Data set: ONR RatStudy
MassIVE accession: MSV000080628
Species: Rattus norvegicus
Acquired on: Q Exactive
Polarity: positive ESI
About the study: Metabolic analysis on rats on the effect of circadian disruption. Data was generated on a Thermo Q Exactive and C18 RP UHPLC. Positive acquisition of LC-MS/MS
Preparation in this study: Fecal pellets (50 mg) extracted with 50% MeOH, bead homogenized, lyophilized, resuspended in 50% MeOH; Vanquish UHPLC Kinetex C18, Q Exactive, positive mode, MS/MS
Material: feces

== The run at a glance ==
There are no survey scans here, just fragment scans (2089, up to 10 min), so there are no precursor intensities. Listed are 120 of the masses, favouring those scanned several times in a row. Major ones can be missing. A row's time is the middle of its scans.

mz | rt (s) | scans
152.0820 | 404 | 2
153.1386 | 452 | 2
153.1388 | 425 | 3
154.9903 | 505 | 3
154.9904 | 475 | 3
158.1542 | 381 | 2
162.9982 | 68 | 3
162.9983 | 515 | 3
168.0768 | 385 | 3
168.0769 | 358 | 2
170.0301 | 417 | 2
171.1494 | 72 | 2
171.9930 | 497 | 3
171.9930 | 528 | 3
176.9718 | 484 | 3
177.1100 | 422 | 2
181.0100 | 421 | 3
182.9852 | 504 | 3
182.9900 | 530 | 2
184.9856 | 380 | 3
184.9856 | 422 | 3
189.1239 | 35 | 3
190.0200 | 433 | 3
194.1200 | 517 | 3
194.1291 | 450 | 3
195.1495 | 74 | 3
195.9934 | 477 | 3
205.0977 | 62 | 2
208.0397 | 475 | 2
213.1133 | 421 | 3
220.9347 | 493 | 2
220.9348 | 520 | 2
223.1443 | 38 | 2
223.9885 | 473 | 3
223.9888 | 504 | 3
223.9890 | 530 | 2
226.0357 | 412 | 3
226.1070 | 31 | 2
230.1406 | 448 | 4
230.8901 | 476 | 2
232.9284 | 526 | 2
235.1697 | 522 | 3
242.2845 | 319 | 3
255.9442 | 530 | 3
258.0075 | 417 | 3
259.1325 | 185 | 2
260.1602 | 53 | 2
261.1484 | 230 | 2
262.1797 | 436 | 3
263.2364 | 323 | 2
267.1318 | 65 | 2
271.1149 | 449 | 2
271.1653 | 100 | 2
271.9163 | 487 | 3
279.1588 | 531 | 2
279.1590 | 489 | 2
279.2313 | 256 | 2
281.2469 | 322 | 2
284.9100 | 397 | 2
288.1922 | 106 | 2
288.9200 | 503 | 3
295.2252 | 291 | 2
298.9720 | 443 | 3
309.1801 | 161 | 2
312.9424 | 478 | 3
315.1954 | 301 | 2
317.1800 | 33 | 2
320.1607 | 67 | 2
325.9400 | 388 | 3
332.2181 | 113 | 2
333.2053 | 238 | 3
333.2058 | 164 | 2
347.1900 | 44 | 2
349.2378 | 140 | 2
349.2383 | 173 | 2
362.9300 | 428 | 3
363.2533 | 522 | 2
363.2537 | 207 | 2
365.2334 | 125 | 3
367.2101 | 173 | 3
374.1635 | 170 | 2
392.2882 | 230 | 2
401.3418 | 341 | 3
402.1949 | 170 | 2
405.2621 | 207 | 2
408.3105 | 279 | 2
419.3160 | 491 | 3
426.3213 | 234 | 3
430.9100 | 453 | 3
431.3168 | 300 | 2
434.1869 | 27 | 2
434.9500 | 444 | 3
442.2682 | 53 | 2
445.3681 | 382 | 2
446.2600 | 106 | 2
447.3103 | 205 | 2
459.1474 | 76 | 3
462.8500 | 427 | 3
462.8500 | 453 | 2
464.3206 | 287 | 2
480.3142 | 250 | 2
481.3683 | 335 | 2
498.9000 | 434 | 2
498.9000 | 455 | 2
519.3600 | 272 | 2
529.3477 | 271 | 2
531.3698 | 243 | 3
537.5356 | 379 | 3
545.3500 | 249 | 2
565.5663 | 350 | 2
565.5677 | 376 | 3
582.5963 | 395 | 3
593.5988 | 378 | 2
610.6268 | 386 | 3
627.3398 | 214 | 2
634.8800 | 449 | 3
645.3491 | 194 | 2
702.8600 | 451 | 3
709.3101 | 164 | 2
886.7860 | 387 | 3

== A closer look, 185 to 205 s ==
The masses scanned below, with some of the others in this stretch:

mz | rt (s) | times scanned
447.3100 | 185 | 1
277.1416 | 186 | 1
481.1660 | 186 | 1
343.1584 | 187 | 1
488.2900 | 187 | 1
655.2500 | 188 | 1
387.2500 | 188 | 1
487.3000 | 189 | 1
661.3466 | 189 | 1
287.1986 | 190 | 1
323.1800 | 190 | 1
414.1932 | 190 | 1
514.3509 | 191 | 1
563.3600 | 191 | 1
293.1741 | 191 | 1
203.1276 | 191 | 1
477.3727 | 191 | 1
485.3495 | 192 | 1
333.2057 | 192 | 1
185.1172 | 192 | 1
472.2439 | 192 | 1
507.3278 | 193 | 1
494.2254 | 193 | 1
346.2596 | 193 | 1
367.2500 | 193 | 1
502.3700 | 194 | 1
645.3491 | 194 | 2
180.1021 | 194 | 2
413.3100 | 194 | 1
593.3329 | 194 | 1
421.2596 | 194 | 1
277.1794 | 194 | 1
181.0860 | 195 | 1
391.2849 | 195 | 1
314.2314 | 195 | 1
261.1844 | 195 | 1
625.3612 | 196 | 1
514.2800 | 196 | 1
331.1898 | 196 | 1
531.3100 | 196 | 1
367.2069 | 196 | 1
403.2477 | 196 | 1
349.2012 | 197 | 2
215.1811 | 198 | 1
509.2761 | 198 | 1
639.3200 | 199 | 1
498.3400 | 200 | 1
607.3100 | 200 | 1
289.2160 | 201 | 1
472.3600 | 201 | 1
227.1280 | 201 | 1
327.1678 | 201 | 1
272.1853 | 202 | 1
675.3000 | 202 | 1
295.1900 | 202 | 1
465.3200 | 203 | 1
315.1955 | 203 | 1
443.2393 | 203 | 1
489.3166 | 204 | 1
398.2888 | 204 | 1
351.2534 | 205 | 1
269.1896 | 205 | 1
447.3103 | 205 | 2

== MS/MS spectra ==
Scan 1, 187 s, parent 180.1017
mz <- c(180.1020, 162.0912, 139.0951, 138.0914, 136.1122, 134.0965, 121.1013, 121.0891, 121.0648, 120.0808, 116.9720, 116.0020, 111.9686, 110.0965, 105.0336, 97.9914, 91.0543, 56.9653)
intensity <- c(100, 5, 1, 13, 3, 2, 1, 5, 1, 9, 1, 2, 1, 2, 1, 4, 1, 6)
Ion formula C10H14NO2+; adduct and structure open.
Assigned peaks:
91.0543 = C7H7+ loss of C3H7NO2
105.0336 = C7H5O+ loss of C3H9NO
110.0965 = C7H12N+ loss of C3H2O2
120.0808 = C8H10N+ loss of C2H4O2
121.0648 = C8H9O+ loss of C2H5NO
121.0891 = C8H11N+•
121.1013 = C9H13+ loss of CHNO2
134.0965 = C9H12N+ loss of CH2O2
136.1122 = C9H14N+ loss of CO2
138.0914 = C8H12NO+ loss of C2H2O
162.0912 = C10H12NO+ loss of H2O
180.1020 = precursor

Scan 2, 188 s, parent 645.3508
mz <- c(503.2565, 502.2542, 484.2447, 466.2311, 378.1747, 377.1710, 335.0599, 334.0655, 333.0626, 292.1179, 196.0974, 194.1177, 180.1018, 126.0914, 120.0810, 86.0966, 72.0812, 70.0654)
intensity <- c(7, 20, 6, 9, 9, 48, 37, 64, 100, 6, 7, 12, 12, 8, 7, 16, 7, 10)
Tentative composition C33H49N4O9+. Another ion of the same compound would help confirm this.
Assigned peaks:
70.0654 = C4H8N+
72.0812 = C4H10N+
86.0966 = C5H12N+
120.0810 = C8H10N+
126.0914 = C7H12NO+
180.1018 = C10H14NO2+
194.1177 = C11H16NO2+
196.0974 = C10H14NO3+
292.1179 = C15H18NO5+
377.1710 = C19H25N2O6+
484.2447 = C26H34N3O6+ loss of C7H15NO3
502.2542 = C26H36N3O7+ loss of C7H13NO2

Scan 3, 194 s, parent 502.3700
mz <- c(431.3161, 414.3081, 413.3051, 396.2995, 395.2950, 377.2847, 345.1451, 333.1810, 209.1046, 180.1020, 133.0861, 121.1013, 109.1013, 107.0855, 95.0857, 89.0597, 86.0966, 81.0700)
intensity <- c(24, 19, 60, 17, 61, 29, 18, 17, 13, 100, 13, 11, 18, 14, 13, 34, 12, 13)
Tentative composition C27H52NO7+. Class: Steroids and steroid derivatives. This scan alone may not settle the call.
Assigned peaks:
81.0700 = C6H9+
95.0857 = C7H11+
107.0855 = C8H11+
109.1013 = C8H13+
121.1013 = C9H13+
180.1020 = C10H14NO2+
209.1046 = C11H15NO3+•
413.3051 = C27H41O3+
431.3161 = C27H43O4+

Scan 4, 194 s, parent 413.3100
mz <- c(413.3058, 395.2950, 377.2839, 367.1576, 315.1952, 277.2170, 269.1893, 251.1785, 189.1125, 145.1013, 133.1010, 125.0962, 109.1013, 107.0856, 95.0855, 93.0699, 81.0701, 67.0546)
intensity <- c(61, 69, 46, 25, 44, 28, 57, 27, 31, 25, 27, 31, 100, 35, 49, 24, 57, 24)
Low-mass fragments fit 145.1013 C11H13+, 133.1010 C10H13+, 109.1013 C8H13+, 107.0856 C8H11+, 95.0855 C7H11+, 93.0699 C7H9+, 81.0701 C6H9+, 67.0546 C5H7+. Formula: undetermined. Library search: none.

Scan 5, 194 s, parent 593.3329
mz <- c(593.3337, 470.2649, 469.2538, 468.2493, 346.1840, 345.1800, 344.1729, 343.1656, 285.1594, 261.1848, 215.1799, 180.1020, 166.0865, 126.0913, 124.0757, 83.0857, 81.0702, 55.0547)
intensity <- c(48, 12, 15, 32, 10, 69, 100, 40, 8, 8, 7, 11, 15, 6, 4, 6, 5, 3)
Likely formula C33H44N4O6 ([M+H]+, ion C33H45N4O6+). Class: Tetrapyrroles and derivatives.
Assigned peaks:
81.0702 = C6H9+
83.0857 = C6H11+
126.0913 = C7H12NO+
166.0865 = C9H12NO2+
180.1020 = C10H14NO2+
215.1799 = C16H23+
261.1848 = C17H25O2+
285.1594 = C17H21N2O2+
343.1656 = C19H23N2O4+
344.1729 = C19H24N2O4+•
345.1800 = C19H25N2O4+
468.2493 = C26H34N3O5+ loss of C7H11NO
470.2649 = C26H36N3O5+ loss of C7H9NO
593.3337 = precursor
Structure candidates for C33H44N4O6 [M+H]+, most likely first:
CCC1=C(C)C(=O)NC1CC1=NC(=Cc2[nH]c(CC3NC(=O)C(CC)C3C)c(C)c2CCC(=O)O)C(CCC(=O)O)=C1C (in silico) (12%)
CCC=C(C)C(Cc1[nH]c(C=C2N=C(CC3NC(=O)C(C)=C3CC)C(C)=C2CCC(=O)O)c(CCC(=O)O)c1C)NC=O (4%)
other (84%)

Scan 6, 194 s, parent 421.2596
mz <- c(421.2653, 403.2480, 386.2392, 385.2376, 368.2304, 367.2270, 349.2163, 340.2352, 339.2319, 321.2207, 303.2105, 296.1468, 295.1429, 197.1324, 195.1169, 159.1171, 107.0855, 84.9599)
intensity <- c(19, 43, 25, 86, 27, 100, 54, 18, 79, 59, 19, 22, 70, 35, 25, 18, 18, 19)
Likely formula C24H36O6 ([M+H]+, ion C24H37O6+). Class: Steroids and steroid derivatives.
Assigned peaks:
107.0855 = C8H11+
159.1171 = C12H15+
195.1169 = C15H15+
197.1324 = C15H17+
303.2105 = C23H27+
321.2207 = C23H29O+
339.2319 = C23H31O2+
349.2163 = C24H29O2+
367.2270 = C24H31O3+ loss of 3 H2O
385.2376 = C24H33O4+ loss of 2 H2O
403.2480 = C24H35O5+ loss of H2O

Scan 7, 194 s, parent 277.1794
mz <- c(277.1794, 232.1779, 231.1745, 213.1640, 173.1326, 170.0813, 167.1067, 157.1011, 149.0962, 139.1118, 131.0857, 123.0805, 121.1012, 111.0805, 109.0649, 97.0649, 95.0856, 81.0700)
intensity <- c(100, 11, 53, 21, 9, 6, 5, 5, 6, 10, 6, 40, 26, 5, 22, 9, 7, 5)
Likely formula C17H24O3 ([M+H]+, ion C17H25O3+).
Assigned peaks:
81.0700 = C6H9+ loss of C11H16O3
95.0856 = C7H11+ loss of C10H14O3
97.0649 = C6H9O+ loss of C11H16O2
109.0649 = C7H9O+ loss of C10H16O2
111.0805 = C7H11O+ loss of C10H14O2
121.1012 = C9H13+ loss of C8H12O3
123.0805 = C8H11O+ loss of C9H14O2
131.0857 = C10H11+ loss of C7H14O3
139.1118 = C9H15O+ loss of C8H10O2
149.0962 = C10H13O+ loss of C7H12O2
157.1011 = C12H13+ loss of C5H12O3
167.1067 = C10H15O2+ loss of C7H10O
173.1326 = C13H17+ loss of C4H8O3
213.1640 = C16H21+ loss of CH2O2 + H2O
231.1745 = C16H23O+ loss of CH2O2
277.1794 = precursor
Structure candidates for C17H24O3 [M+H]+, most likely first:
13-Keto-8(14)-Podocarpen-18-oic acid, CC1(C(=O)O)CCCC2(C)C3CCC(=O)C=C3CCC12 (43%)
other (57%)

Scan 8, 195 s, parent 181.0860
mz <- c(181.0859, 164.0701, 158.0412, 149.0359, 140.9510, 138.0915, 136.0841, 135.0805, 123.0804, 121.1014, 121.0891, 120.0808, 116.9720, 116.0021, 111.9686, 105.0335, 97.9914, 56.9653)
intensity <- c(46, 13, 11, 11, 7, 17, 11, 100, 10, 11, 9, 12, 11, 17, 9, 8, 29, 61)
Mass differences fit CH2O2 to 135.0805. Low-mass fragments fit 121.1014 C9H13+, 120.0808 C8H10N+. Formula: undetermined. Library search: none.

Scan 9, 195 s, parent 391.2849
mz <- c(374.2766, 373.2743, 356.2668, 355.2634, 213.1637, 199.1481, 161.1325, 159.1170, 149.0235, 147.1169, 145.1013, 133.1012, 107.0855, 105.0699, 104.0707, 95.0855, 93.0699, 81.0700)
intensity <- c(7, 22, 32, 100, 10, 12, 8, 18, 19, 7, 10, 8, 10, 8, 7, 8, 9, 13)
[M+H-H2O]+ of C24H40O5; probably cholic acid, CC(CCC(=O)O)C1CCC2C3C(O)CC4CC(O)CCC4(C)C3CC(O)C12C or a near isomer.
Assigned peaks:
81.0700 = C6H9+
93.0699 = C7H9+
95.0855 = C7H11+
105.0699 = C8H9+
107.0855 = C8H11+
133.1012 = C10H13+
145.1013 = C11H13+
147.1169 = C11H15+
149.0235 = C8H5O3+
159.1170 = C12H15+
161.1325 = C12H17+
199.1481 = C15H19+ loss of C9H20O4
213.1637 = C16H21+ loss of C8H18O4
355.2634 = C24H35O2+ loss of 2 H2O
373.2743 = C24H37O3+ loss of H2O
Structure candidates, most likely first:
cholic acid, CC(CCC(=O)O)C1CCC2C3C(O)CC4CC(O)CCC4(C)C3CC(O)C12C as [M+H-H2O]+ (35%)
CC(CCC(=O)O)C1CCC2C3CCC4CC(O)CCC4(C)C34OC4CC12C as [M+H]+ (4%)
3beta-Hydroxy-11-oxo-5beta-cholan-24-oic Acid, CC(CCC(=O)O)C1CCC2C3CCC4CC(O)CCC4(C)C3C(=O)CC12C as [M+H]+ (4%)
CC(CCC(=O)O)C1CCC2C3C(O)CC4CC(O)CCC4(C)C3C(O)CC12C as [M+H-H2O]+ (4%)
3alpha,12alpha,15alpha-Trihydroxy-5beta-cholan-24-oic Acid, CC(CCC(=O)O)C1CC(O)C2C3CCC4CC(O)CCC4(C)C3CC(O)C12C as [M+H-H2O]+ (4%)
other (49%)

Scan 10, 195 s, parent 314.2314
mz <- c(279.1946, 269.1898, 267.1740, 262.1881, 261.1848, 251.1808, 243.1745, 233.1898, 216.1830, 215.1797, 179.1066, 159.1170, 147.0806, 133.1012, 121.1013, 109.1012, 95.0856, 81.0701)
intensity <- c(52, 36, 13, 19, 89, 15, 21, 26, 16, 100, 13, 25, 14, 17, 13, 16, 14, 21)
Likely formula C17H28O4 ([M+NH4]+, ion C17H32NO4+).
Assigned peaks:
81.0701 = C6H9+
95.0856 = C7H11+
109.1012 = C8H13+
121.1013 = C9H13+ loss of C8H19NO4
133.1012 = C10H13+
147.0806 = C10H11O+
159.1170 = C12H15+
215.1797 = C16H23+
233.1898 = C16H25O+
243.1745 = C17H23O+
261.1848 = C17H25O2+ loss of 2 H2O + NH3
279.1946 = C17H27O3+ loss of H2O + NH3

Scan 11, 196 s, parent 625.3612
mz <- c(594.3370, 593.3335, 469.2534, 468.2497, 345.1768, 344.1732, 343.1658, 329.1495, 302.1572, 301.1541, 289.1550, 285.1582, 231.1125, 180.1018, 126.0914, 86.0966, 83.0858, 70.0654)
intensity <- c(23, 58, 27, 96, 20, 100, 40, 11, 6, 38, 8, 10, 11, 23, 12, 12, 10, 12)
Likely formula C34H48N4O7 ([M+H]+, ion C34H49N4O7+).
Assigned peaks:
70.0654 = C4H8N+
83.0858 = C6H11+
86.0966 = C5H12N+
126.0914 = C7H12NO+
180.1018 = C10H14NO2+
231.1125 = C13H15N2O2+
285.1582 = C17H21N2O2+
289.1550 = C16H21N2O3+
301.1541 = C17H21N2O3+
329.1495 = C18H21N2O4+
343.1658 = C19H23N2O4+
468.2497 = C26H34N3O5+ loss of C8H15NO2
593.3335 = C33H45N4O6+ loss of CH4O

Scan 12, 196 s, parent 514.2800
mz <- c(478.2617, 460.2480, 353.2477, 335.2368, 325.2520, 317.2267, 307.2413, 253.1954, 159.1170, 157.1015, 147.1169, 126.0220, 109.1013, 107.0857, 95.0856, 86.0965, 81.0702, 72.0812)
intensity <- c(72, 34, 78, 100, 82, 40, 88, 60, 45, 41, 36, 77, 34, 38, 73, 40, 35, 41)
Likely formula C26H43NO7S ([M+H]+, ion C26H44NO7S+). Class: Steroids and steroid derivatives.
Assigned peaks:
72.0812 = C4H10N+
81.0702 = C6H9+
86.0965 = C5H12N+
95.0856 = C7H11+
107.0857 = C8H11+
109.1013 = C8H13+
126.0220 = C2H8NO3S+
147.1169 = C11H15+
157.1015 = C12H13+
159.1170 = C12H15+
253.1954 = C19H25+
307.2413 = C23H31+
317.2267 = C24H29+
325.2520 = C23H33O+
335.2368 = C24H31O+
353.2477 = C24H33O2+
460.2480 = C23H40O7S+•
478.2617 = C26H40NO5S+ loss of 2 H2O
Structure candidates for C26H43NO7S [M+H]+, most likely first:
CC(=CCC(=O)NCCS(=O)(=O)O)C1CCC2C3C(O)C(O)C4CC(O)CCC4(C)C3CCC12C (in silico) (20%)
CC(C=CC(=O)NCCS(=O)(=O)O)C1CCC2C3C(O)CC4CC(O)CCC4(C)C3CC(O)C12C (in silico) (3%)
other (77%)

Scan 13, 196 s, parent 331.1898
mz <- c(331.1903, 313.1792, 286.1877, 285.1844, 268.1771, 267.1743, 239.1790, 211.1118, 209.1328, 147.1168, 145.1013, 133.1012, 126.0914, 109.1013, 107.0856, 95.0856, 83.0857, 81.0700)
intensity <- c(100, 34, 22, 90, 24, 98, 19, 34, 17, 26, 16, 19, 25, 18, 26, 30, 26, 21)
Likely formula C20H26O4 ([M+H]+, ion C20H27O4+).
Assigned peaks:
81.0700 = C6H9+
83.0857 = C6H11+
95.0856 = C7H11+
107.0856 = C8H11+
109.1013 = C8H13+
133.1012 = C10H13+ loss of C10H14O4
145.1013 = C11H13+ loss of C9H14O4
147.1168 = C11H15+ loss of C9H12O4
209.1328 = C16H17+ loss of C4H10O4
211.1118 = C15H15O+ loss of C5H12O3
239.1790 = C18H23+ loss of C2H4O4
267.1743 = C19H23O+ loss of CH2O2 + H2O
285.1844 = C19H25O2+ loss of CH2O2
313.1792 = C20H25O3+ loss of H2O
331.1903 = precursor
Structure candidates for C20H26O4 [M+H]+, most likely first:
15-Hydroxy-7-oxodehydroabietic acid, CC(C)(O)c1ccc2c(c1)C(=O)CC1C(C)(C(=O)O)CCCC21C (17%)
C=C1C(=O)C23CCC4C(C)(C(=O)O)CCCC4(C)C2=CCC1(O)C3 (9%)
C=C(CO)c1ccc2c(c1)C(O)CC1C(C)(C(=O)O)CCCC21C (7%)
C=C1C(=O)C23CC1CC=C2C1(C)CCCC(C)(C(=O)O)C1C(O)C3 (4%)
other (63%)

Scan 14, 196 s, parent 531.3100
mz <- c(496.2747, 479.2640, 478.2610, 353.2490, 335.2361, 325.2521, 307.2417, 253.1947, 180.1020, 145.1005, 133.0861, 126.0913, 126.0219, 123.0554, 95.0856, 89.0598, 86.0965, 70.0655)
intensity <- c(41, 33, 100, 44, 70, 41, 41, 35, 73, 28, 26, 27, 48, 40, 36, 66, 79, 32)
Elutes with scan 12, and the two masses fit one molecule, C26H43NO7S, as [M+H]+ there and [M+NH4]+ here. That would make the ion C26H47N2O7S+.
Assigned peaks:
70.0655 = C4H8N+
86.0965 = C5H12N+
95.0856 = C7H11+
123.0554 = C6H7N2O+
126.0219 = C2H8NO3S+
126.0913 = C7H12NO+
145.1005 = C11H13+
180.1020 = C10H14NO2+
253.1947 = C19H25+
325.2521 = C23H33O+
478.2610 = C26H40NO5S+ loss of 2 H2O + NH3
496.2747 = C26H42NO6S+ loss of H2O + NH3
Structure candidates for C26H43NO7S [M+NH4]+, most likely first:
7-oxo-taurodeoxycholate, CC(CCC(=O)NCCS(=O)(=O)O)C1CCC2C3C(=O)CC4CC(O)CCC4(C)C3CC(O)C12C (15%)
CC(C=CC(=O)NCCS(=O)(=O)O)C1CCC2C3C(O)C(O)C4CC(O)CCC4(C)C3CCC12C (4%)
other (81%)

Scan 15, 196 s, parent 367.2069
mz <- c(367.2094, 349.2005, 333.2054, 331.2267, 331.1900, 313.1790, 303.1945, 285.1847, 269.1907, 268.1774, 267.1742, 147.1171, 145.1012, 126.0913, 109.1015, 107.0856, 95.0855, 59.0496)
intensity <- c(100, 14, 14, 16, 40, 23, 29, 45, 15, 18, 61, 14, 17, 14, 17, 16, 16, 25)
Tentative composition C18H32NaO6+. This scan alone may not settle the call.
Assigned peaks:
59.0496 = C3H7O+
95.0855 = C7H11+
107.0856 = C8H11+
109.1015 = C8H13+
145.1012 = C11H13+
147.1171 = C11H15+
303.1945 = C17H28NaO3+ loss of CH2O2 + H2O
349.2005 = C18H30NaO5+ loss of H2O
367.2094 = precursor

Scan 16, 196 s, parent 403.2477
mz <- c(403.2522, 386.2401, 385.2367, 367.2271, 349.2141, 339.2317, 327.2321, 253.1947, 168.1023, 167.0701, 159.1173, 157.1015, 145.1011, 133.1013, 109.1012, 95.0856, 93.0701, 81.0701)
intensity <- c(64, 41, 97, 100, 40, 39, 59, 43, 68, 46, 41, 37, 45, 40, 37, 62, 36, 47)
Elutes with scan 6, and together they fit one molecule, C24H36O6, as [M+H]+ there and [M+H-H2O]+ here. Without that clue: Mass differences fit H2O to 385.2367, 2 H2O to 367.2271, CH2O2 + H2O to 339.2317. Low-mass fragments fit 159.1173 C12H15+, 157.1015 C12H13+, 145.1011 C11H13+, 133.1013 C10H13+, 109.1012 C8H13+, 95.0856 C7H11+, 93.0701 C7H9+, 81.0701 C6H9+. Formula: undetermined. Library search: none.

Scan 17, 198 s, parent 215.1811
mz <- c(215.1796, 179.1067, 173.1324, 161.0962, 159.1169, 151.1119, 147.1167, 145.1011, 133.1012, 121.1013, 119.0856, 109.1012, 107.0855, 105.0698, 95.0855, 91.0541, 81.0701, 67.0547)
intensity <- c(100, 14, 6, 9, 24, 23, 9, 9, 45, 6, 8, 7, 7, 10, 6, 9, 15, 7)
Ion formula C16H23+; adduct and structure open.
Assigned peaks:
67.0547 = C5H7+ loss of C11H16
81.0701 = C6H9+ loss of C10H14
91.0541 = C7H7+ loss of C9H16
95.0855 = C7H11+ loss of C9H12
105.0698 = C8H9+ loss of C8H14
107.0855 = C8H11+ loss of C8H12
109.1012 = C8H13+ loss of C8H10
119.0856 = C9H11+ loss of C7H12
121.1013 = C9H13+ loss of C7H10
133.1012 = C10H13+ loss of C6H10
145.1011 = C11H13+ loss of C5H10
147.1167 = C11H15+ loss of C5H8
159.1169 = C12H15+ loss of C4H8
173.1324 = C13H17+ loss of C3H6
215.1796 = precursor

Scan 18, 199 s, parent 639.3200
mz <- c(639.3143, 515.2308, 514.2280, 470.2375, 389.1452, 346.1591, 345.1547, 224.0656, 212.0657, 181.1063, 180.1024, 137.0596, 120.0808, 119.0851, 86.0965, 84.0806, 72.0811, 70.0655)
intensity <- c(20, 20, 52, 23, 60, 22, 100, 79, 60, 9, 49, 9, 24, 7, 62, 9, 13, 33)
Low-mass fragments fit 120.0808 C8H10N+, 119.0851 C9H11+, 86.0965 C5H12N+, 84.0806 C5H10N+, 72.0811 C4H10N+, 70.0655 C4H8N+. Formula: undetermined. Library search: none.

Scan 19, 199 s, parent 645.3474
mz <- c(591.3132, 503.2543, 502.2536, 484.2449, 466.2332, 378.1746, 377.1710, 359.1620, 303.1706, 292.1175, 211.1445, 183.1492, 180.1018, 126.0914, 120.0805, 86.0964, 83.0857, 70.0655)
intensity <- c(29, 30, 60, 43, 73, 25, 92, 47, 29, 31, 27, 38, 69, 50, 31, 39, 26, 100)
Tentative composition C33H49N4O9+. Another ion of the same compound would help confirm this.
Assigned peaks:
70.0655 = C4H8N+
83.0857 = C6H11+
86.0964 = C5H12N+
120.0805 = C8H10N+
126.0914 = C7H12NO+
180.1018 = C10H14NO2+
183.1492 = C10H19N2O+
211.1445 = C11H19N2O2+
292.1175 = C15H18NO5+
303.1706 = C17H23N2O3+
359.1620 = C19H23N2O5+
377.1710 = C19H25N2O6+
466.2332 = C26H32N3O5+ loss of C7H17NO4
502.2536 = C26H36N3O7+ loss of C7H13NO2
503.2543 = C30H35N2O5+
591.3132 = C30H45N3O9+•

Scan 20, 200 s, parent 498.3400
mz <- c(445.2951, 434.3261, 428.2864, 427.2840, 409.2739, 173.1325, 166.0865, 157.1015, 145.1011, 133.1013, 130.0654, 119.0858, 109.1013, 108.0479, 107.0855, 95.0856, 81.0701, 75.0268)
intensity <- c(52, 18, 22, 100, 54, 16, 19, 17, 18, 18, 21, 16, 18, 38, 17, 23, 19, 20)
Tentative composition C27H48NO7+. This scan alone may not settle the call.
Assigned peaks:
81.0701 = C6H9+
95.0856 = C7H11+
107.0855 = C8H11+
109.1013 = C8H13+
119.0858 = C9H11+
133.1013 = C10H13+
145.1011 = C11H13+
157.1015 = C12H13+
166.0865 = C9H12NO2+
173.1325 = C13H17+
409.2739 = C27H37O3+
427.2840 = C27H39O4+
434.3261 = C26H44NO4+ loss of CH2O2 + H2O
445.2951 = C27H41O5+ loss of 2 H2O + NH3

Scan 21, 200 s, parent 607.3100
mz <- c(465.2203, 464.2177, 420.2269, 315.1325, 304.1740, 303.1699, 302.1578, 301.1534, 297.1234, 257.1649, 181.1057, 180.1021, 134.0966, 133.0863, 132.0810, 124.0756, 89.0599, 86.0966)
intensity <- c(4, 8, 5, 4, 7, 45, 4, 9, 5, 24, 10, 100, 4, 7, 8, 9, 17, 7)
Likely formula C33H42N4O7 ([M+H]+, ion C33H43N4O7+). Class: Tetrapyrroles and derivatives.
Assigned peaks:
86.0966 = C5H12N+
124.0756 = C7H10NO+
132.0810 = C9H10N+
180.1021 = C10H14NO2+
257.1649 = C16H21N2O+
297.1234 = C17H17N2O3+
301.1534 = C17H21N2O3+
303.1699 = C17H23N2O3+
420.2269 = C25H30N3O3+ loss of C8H13NO4
464.2177 = C26H30N3O5+ loss of C7H13NO2

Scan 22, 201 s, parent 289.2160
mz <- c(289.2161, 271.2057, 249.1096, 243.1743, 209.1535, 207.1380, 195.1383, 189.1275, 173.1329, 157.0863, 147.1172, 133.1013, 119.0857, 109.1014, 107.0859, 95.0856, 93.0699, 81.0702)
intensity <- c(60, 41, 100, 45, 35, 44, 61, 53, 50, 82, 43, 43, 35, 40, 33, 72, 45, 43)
Ion formula C19H29O2+; adduct and structure open.
Assigned peaks:
81.0702 = C6H9+
93.0699 = C7H9+ loss of C12H20O2
95.0856 = C7H11+ loss of C12H18O2
107.0859 = C8H11+ loss of C11H18O2
109.1014 = C8H13+ loss of C11H16O2
119.0857 = C9H11+ loss of C10H18O2
133.1013 = C10H13+ loss of C9H16O2
147.1172 = C11H15+ loss of C8H14O2
173.1329 = C13H17+ loss of C6H12O2
189.1275 = C13H17O+ loss of C6H12O
195.1383 = C12H19O2+ loss of C7H10
207.1380 = C13H19O2+ loss of C6H10
209.1535 = C13H21O2+ loss of C6H8
243.1743 = C17H23O+ loss of C2H6O
271.2057 = C19H27O+ loss of H2O
289.2161 = precursor

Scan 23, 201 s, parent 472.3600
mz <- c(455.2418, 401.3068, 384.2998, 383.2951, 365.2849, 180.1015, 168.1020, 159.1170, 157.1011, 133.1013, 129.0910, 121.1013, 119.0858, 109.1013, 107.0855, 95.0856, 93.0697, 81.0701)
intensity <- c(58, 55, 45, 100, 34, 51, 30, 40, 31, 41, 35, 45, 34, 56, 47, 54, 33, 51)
Tentative composition C26H50NO6+.
Assigned peaks:
81.0701 = C6H9+
93.0697 = C7H9+
95.0856 = C7H11+
107.0855 = C8H11+
109.1013 = C8H13+
119.0858 = C9H11+
121.1013 = C9H13+
129.0910 = C7H13O2+
133.1013 = C10H13+
157.1011 = C12H13+
159.1170 = C12H15+
168.1020 = C9H14NO2+
180.1015 = C10H14NO2+
383.2951 = C26H39O2+
401.3068 = C26H41O3+

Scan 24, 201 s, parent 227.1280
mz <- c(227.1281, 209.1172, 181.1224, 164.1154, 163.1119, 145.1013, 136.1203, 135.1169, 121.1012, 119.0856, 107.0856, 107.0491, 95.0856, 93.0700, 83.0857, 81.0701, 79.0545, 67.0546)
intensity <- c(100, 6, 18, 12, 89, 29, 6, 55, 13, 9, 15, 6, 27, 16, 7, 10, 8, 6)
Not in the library, but it fragments like Dodecanedioic acid (O=C(O)CCCCCCCCCCC(=O)O) offset by -4.0313 = -H4. Likely C12H18O4, observed as [M+H]+. The link is tentative.
Assigned peaks:
67.0546 = C5H7+ loss of C7H12O4
79.0545 = C6H7+ loss of C6H12O4
81.0701 = C6H9+ loss of C6H10O4
83.0857 = C6H11+ loss of C6H8O4
93.0700 = C7H9+ loss of C5H10O4
95.0856 = C7H11+ loss of C5H8O4
107.0491 = C7H7O+ loss of C5H12O3
107.0856 = C8H11+ loss of C4H8O4
119.0856 = C9H11+ loss of C3H8O4
121.1012 = C9H13+ loss of C3H6O4
135.1169 = C10H15+ loss of C2H4O4
145.1013 = C11H13+
163.1119 = C11H15O+ loss of CH2O2 + H2O
181.1224 = C11H17O2+ loss of CH2O2
209.1172 = C12H17O3+ loss of H2O
227.1281 = precursor

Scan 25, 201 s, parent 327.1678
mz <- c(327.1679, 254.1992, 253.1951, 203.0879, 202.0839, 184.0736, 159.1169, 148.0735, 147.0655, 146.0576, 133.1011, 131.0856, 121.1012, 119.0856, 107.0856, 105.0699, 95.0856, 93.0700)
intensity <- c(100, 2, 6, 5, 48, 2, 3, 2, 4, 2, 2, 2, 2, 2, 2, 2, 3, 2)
Low-mass fragments fit 159.1169 C12H15+, 95.0856 C7H11+. Formula: undetermined. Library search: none.

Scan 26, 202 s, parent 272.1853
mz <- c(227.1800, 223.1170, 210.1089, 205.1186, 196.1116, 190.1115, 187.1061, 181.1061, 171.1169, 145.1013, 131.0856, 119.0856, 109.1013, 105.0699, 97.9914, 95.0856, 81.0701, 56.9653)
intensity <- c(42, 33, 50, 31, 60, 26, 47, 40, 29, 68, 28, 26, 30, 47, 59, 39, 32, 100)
Tentative composition C14H26NO4+. Much of the strong signal is not assigned to this ion.

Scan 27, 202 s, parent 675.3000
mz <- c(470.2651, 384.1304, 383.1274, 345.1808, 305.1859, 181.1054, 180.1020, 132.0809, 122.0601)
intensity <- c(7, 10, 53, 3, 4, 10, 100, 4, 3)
Tentative composition C34H44N4NaO9+. Another ion of the same compound would help confirm this.
Assigned peaks:
180.1020 = C10H14NO2+

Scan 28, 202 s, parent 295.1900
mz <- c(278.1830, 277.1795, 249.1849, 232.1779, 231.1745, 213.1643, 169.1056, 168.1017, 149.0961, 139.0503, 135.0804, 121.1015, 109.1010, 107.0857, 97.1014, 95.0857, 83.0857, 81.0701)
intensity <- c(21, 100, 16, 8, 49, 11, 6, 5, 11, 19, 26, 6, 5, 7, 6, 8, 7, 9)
Likely formula C17H26O4 ([M+H]+, ion C17H27O4+).
Assigned peaks:
81.0701 = C6H9+
83.0857 = C6H11+
95.0857 = C7H11+
97.1014 = C7H13+ loss of C10H14O4
107.0857 = C8H11+ loss of C9H16O4
109.1010 = C8H13+ loss of C9H14O4
121.1015 = C9H13+ loss of C8H14O4
135.0804 = C9H11O+ loss of C8H16O3
149.0961 = C10H13O+ loss of C7H14O3
213.1643 = C16H21+
231.1745 = C16H23O+ loss of CH2O2 + H2O
249.1849 = C16H25O2+ loss of CH2O2
277.1795 = C17H25O3+ loss of H2O

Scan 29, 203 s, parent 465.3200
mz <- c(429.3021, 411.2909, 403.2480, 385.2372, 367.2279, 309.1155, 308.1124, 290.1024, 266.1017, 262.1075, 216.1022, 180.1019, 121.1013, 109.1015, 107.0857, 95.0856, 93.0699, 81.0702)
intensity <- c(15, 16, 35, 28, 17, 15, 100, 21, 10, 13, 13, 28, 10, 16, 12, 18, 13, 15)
Ion formula C27H45O6+; adduct and structure open. Class: Steroids and steroid derivatives. This scan alone may not settle the call.
Assigned peaks:
81.0702 = C6H9+
93.0699 = C7H9+
95.0856 = C7H11+
107.0857 = C8H11+
109.1015 = C8H13+
121.1013 = C9H13+
367.2279 = C24H31O3+
385.2372 = C24H33O4+
403.2480 = C24H35O5+
411.2909 = C27H39O3+ loss of 3 H2O
429.3021 = C27H41O4+ loss of 2 H2O

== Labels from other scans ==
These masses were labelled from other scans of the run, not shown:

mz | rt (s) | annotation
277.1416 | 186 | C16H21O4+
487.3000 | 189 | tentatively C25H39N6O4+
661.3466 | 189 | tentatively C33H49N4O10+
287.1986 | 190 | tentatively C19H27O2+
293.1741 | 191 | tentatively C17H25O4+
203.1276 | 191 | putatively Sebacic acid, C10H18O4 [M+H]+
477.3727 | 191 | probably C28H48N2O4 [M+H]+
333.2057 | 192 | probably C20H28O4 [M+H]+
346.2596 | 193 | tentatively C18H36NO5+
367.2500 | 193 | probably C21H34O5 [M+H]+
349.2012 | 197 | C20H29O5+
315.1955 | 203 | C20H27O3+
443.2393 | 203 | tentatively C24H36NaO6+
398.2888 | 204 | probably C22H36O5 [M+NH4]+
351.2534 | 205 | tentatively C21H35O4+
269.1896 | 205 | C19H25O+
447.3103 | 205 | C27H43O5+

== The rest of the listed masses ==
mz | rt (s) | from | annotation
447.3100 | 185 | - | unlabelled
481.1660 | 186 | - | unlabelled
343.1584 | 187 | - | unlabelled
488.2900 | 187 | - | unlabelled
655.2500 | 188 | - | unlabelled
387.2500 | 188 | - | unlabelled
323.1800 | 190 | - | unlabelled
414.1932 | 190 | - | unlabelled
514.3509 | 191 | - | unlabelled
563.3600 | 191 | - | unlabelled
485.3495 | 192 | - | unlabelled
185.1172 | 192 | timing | probably [M+H-H2O]+ of the molecule that gives 203.1276 (putatively Sebacic acid)
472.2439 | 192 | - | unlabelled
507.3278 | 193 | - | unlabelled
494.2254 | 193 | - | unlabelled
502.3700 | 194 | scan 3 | tentatively C27H52NO7+
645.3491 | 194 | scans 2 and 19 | tentatively C33H49N4O9+
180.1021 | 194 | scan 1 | C10H14NO2+
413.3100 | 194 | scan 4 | unlabelled
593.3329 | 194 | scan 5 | probably C33H44N4O6 [M+H]+
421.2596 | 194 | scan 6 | probably C24H36O6 [M+H]+
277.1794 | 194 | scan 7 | probably C17H24O3 [M+H]+
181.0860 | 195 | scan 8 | unlabelled
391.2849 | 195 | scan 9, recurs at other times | likely cholic acid or an isomer, C24H40O5 [M+H-H2O]+ (perhaps background, or a peak's tail)
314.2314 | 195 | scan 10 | probably C17H28O4 [M+NH4]+
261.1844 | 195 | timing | probably [M+H-2H2O]+ of the molecule that gives 314.2314 (C17H28O4)
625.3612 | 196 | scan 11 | probably C34H48N4O7 [M+H]+
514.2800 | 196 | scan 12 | probably C26H43NO7S [M+H]+
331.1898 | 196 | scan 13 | probably C20H26O4 [M+H]+
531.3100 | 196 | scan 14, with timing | probably [M+NH4]+ of the molecule that gives 514.2800 (C26H43NO7S)
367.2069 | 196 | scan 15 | tentatively C18H32NaO6+
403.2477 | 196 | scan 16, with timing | probably [M+H-H2O]+ of the molecule that gives 421.2596 (C24H36O6)
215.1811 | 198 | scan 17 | C16H23+
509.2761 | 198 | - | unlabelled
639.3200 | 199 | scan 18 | unlabelled
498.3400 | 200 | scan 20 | tentatively C27H48NO7+
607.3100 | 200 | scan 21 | probably C33H42N4O7 [M+H]+
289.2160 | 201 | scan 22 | C19H29O2+
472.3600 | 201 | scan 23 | tentatively C26H50NO6+
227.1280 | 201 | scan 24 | probably C12H18O4 [M+H]+
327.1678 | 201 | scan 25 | unlabelled
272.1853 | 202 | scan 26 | tentatively C14H26NO4+ (the spectrum may be mixed)
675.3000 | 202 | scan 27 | tentatively C34H44N4NaO9+
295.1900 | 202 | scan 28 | probably C17H26O4 [M+H]+
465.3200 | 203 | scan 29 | probably C27H45O6+
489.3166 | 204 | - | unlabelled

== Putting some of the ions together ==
- At 191 s, 2 masses probably come from one molecule, putatively Sebacic acid (C10H18O4): 203.1276 [M+H]+ and 185.1172 [M+H-H2O]+.
- At 194 s, 2 masses probably come from one molecule, C24H36O6: 421.2596 [M+H]+ and 403.2477 [M+H-H2O]+.
- At 195 s, 2 masses probably come from one molecule, C17H28O4: 314.2314 [M+NH4]+ and 261.1844 [M+H-2H2O]+.
- At 196 s, 2 masses probably come from one molecule, C26H43NO7S: 514.2800 [M+H]+ and 531.3100 [M+NH4]+.